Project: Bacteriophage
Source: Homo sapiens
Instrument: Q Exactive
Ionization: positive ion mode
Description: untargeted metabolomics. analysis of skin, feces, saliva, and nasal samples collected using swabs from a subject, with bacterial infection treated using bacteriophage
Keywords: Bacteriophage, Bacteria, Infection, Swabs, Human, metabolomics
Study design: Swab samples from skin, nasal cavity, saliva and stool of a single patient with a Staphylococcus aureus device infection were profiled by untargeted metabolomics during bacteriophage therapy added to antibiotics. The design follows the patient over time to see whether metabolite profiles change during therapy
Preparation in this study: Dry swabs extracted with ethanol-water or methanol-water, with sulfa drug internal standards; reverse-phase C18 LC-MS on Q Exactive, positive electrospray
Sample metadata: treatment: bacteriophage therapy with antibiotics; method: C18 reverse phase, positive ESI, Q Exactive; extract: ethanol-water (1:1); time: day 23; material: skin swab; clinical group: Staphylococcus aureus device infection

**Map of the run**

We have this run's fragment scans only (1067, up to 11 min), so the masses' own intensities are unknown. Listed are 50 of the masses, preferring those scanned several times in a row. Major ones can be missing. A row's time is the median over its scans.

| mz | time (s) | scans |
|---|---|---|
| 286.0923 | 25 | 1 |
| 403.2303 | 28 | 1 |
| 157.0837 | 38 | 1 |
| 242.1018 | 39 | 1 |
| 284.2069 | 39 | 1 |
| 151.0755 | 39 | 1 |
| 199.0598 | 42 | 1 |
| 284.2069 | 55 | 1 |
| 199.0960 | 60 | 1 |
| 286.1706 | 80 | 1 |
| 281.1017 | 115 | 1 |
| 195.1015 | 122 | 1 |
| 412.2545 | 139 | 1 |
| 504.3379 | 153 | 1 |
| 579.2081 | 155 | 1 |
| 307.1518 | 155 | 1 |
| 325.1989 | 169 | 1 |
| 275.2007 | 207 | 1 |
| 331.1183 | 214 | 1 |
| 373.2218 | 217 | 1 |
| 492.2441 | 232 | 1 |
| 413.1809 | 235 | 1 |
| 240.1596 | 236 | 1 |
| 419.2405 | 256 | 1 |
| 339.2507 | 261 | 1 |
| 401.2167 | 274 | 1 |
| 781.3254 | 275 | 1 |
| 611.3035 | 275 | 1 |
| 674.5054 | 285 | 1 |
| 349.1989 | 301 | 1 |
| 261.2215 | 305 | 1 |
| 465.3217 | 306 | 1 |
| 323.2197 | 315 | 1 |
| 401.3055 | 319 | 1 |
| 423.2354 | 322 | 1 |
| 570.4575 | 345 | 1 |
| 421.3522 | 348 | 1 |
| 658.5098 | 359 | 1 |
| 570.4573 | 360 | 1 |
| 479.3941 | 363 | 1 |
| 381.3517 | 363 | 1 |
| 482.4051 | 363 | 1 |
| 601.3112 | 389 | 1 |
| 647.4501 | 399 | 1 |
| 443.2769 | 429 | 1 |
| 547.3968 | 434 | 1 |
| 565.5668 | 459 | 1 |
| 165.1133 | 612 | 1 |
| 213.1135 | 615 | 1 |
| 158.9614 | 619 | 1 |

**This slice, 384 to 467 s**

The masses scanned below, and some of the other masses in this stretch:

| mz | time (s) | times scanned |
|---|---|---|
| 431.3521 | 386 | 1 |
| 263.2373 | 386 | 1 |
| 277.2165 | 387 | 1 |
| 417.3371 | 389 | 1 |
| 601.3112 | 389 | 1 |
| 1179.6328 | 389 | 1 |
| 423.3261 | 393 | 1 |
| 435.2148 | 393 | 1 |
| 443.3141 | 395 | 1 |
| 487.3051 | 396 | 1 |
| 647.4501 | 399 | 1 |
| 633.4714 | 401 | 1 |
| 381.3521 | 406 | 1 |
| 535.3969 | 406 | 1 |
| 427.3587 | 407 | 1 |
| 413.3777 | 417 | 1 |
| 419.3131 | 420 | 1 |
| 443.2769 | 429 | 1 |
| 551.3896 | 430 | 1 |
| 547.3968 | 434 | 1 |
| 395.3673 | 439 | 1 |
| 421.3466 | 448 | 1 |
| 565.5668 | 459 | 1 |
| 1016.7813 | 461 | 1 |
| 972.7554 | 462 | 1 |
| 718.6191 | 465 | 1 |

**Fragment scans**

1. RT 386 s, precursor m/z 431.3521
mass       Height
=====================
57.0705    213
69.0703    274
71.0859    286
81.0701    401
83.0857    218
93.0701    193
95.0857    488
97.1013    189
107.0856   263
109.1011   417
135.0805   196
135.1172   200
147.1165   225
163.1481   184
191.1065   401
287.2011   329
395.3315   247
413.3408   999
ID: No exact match. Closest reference: Ergosterol peroxide, CC(C)C(C)C=CC(C)C1CCC2C1(C)CCC1C23C=CC2(CC(O)CCC12C)OO3 ([M+H]+ 429.3363), shifted by +2.0157 (+H2). Likely C28H46O3, observed as [M+H]+. The formula is firmer than the structure.
Fragment ions:
- 57.0705 = C4H9+
- 69.0703 = C5H9+
- 71.0859 = C5H11+
- 81.0701 = C6H9+
- 83.0857 = C6H11+
- 93.0701 = C7H9+
- 95.0857 = C7H11+
- 97.1013 = C7H13+
- 107.0856 = C8H11+
- 109.1011 = C8H13+
- 135.0805 = C9H11O+
- 135.1172 = C10H15+
- 147.1165 = C11H15+
- 163.1481 = C12H19+
- 191.1065 = C12H15O2+
- 395.3315 = C28H43O+ (loss of 2 H2O)
- 413.3408 = C28H45O2+ (loss of H2O)

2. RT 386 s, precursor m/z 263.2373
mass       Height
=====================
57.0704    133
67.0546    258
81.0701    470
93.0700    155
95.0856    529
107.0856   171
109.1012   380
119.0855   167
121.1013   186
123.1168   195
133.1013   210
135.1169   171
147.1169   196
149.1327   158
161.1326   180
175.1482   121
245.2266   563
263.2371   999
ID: Ion formula C18H31O+; adduct and structure open. Confidence 1.00.
Fragment ions:
- 57.0704 = C4H9+
- 67.0546 = C5H7+ (loss of C13H24O)
- 81.0701 = C6H9+ (loss of C12H22O)
- 93.0700 = C7H9+ (loss of C11H22O)
- 95.0856 = C7H11+ (loss of C11H20O)
- 107.0856 = C8H11+ (loss of C10H20O)
- 109.1012 = C8H13+ (loss of C10H18O)
- 119.0855 = C9H11+ (loss of C9H20O)
- 121.1013 = C9H13+ (loss of C9H18O)
- 123.1168 = C9H15+ (loss of C9H16O)
- 133.1013 = C10H13+ (loss of C8H18O)
- 135.1169 = C10H15+ (loss of C8H16O)
- 147.1169 = C11H15+ (loss of C7H16O)
- 149.1327 = C11H17+ (loss of C7H14O)
- 161.1326 = C12H17+ (loss of C6H14O)
- 175.1482 = C13H19+ (loss of C5H12O)
- 245.2266 = C18H29+ (loss of H2O)
- 263.2371 = C18H31O+ precursor

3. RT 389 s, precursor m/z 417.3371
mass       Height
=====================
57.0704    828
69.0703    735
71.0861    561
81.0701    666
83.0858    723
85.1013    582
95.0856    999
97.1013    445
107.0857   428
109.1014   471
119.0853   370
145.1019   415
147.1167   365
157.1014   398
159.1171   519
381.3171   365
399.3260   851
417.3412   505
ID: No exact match. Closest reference: cholestan-6-oxo-3,5-diol (LMST01010126), CC(C)CCCC(C)C1CCC2C3CC(=O)C4(O)CC(O)CCC4(C)C3CCC12C ([M+H-H2O]+ 401.3414), shifted by +15.9949 (+O). Ion formula C27H45O3+. The scaffold is a hypothesis.
Fragment ions:
- 57.0704 = C4H9+
- 69.0703 = C5H9+
- 71.0861 = C5H11+
- 81.0701 = C6H9+
- 83.0858 = C6H11+
- 95.0856 = C7H11+
- 97.1013 = C7H13+
- 107.0857 = C8H11+
- 109.1014 = C8H13+
- 119.0853 = C9H11+
- 145.1019 = C11H13+
- 147.1167 = C11H15+
- 157.1014 = C12H13+
- 159.1171 = C12H15+
- 399.3260 = C27H43O2+ (loss of H2O)
- 417.3412 = C27H45O3+ precursor

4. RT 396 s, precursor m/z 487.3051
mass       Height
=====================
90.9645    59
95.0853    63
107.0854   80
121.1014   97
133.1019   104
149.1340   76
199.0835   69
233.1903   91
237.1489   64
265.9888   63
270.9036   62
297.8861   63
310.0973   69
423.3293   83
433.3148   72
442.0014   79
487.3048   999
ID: Best ion formula, uncertain: C29H43O6+.

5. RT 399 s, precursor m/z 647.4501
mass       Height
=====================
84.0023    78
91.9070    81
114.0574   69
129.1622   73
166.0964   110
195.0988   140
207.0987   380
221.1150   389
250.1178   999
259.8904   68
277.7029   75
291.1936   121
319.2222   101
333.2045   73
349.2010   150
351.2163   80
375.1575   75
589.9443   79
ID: C36H64NaO8+; most likely C36H64O8 as [M+Na]+. No structure assigned. Confidence 0.88. Likely class: Fatty Acyls.
Fragment ions:
- 195.0988 = C9H16NaO3+
- 207.0987 = C10H16NaO3+
- 221.1150 = C11H18NaO3+
- 291.1936 = C16H28NaO3+
- 333.2045 = C18H30NaO4+
- 349.2010 = C20H29O5+
- 351.2163 = C20H31O5+

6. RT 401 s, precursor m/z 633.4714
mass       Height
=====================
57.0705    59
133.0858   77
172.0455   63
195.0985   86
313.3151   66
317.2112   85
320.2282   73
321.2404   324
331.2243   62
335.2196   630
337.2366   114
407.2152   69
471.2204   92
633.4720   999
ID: C36H66NaO7+; most likely C36H66O7 as [M+Na]+. No structure assigned. Confidence 0.78.
Candidates for C36H66O7 [M+Na]+, with the chance of each:
- 15% CCCCCC=CCC(O)C(O)CCCCCCCC(=O)OOC(=O)CCCCCCCC=CCC(O)CCCCCC (in silico)
- 6% CCCCCCC(O)CC=CCCCCCCCC(=O)OOOC(=O)CCCCCCCC=CCC(O)CCCCCC
- 79% other
Fragment ions:
- 57.0705 = C4H9+
- 195.0985 = C9H16NaO3+
- 317.2112 = C20H29O3+
- 321.2404 = C18H34NaO3+
- 331.2243 = C19H32NaO3+
- 335.2196 = C18H32NaO4+
- 337.2366 = C20H33O4+
- 633.4720 = C36H66NaO7+ precursor

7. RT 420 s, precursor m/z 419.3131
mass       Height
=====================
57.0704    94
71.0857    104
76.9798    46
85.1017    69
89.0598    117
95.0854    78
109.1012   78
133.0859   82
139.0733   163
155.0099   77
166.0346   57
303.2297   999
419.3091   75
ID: C24H44NaO4+; most likely C24H44O4 as [M+Na]+. No structure assigned. Confidence 0.97.
Candidates for C24H44O4 [M+Na]+, with the chance of each:
- 48% 8-hexanoyloxyoctadec-9-enoic acid, CCCCCCCCC=CC(CCCCCCC(=O)O)OC(=O)CCCCC
- 5% 12-hexanoyloxyoctadec-9-enoic acid, CCCCCCC(CC=CCCCCCCCC(=O)O)OC(=O)CCCCC
- 5% CCCCCCCC(CC1OC(=O)C1CCCCCC)OC(=O)CCC(C)C
- 42% other
Fragment ions:
- 57.0704 = C4H9+
- 71.0857 = C5H11+
- 85.1017 = C6H13+
- 95.0854 = C7H11+
- 109.1012 = C8H13+
- 139.0733 = C6H12NaO2+
- 303.2297 = C18H32NaO2+ (loss of C6H12O2)
- 419.3091 = C24H44NaO4+ precursor

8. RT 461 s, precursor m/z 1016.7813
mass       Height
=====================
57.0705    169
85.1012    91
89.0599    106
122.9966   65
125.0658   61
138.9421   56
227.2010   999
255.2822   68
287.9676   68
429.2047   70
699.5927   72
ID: Fragments with one fitting formula: 89.0599 C4H9O2+, 85.1012 C6H13+.

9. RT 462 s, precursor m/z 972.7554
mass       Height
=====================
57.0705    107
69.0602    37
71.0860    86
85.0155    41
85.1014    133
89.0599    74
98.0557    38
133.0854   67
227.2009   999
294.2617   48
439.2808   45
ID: Fragments with one fitting formula: 89.0599 C4H9O2+, 85.1014 C6H13+, 71.0860 C5H11+, 57.0705 C4H9+.

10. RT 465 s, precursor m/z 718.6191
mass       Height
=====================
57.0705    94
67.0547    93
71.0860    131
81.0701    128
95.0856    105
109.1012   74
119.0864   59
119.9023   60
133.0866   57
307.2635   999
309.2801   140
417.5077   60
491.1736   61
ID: The ion is best explained as C41H84NO8+.
Fragment ions:
- 57.0705 = C4H9+
- 67.0547 = C5H7+
- 71.0860 = C5H11+
- 81.0701 = C6H9+
- 95.0856 = C7H11+
- 109.1012 = C8H13+
- 119.0864 = C9H11+
- 307.2635 = C20H35O2+
- 309.2801 = C20H37O2+

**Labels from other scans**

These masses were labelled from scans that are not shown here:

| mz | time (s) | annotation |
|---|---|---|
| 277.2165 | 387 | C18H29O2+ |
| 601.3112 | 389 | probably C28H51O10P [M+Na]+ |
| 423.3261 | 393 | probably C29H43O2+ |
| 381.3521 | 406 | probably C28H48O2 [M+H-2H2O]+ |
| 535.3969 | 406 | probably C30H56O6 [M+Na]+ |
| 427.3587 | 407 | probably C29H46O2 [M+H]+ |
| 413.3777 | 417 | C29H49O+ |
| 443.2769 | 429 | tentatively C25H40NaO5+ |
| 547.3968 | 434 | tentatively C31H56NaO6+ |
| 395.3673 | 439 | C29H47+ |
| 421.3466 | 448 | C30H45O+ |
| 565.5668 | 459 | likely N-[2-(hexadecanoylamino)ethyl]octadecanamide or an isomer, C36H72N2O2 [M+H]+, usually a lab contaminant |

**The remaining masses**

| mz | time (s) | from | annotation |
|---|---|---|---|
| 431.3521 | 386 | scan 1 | probably C28H46O3 [M+H]+ |
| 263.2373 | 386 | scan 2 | C18H31O+ |
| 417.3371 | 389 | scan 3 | C27H45O3+ |
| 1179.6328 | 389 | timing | probably [2M+Na]+ of the molecule that gives 601.3112 (C28H51O10P) |
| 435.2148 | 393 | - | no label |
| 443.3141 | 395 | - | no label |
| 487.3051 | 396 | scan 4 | tentatively C29H43O6+ |
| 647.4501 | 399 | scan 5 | probably C36H64O8 [M+Na]+ |
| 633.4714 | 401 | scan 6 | probably C36H66O7 [M+Na]+ |
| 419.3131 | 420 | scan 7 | probably C24H44O4 [M+Na]+ |
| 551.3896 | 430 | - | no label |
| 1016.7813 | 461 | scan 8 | no label |
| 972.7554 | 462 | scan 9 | no label |
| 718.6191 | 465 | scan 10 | C41H84NO8+ |

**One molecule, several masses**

- At 389 s, 2 masses probably come from one molecule, C28H51O10P: 601.3112 [M+Na]+ and 1179.6328 [2M+Na]+.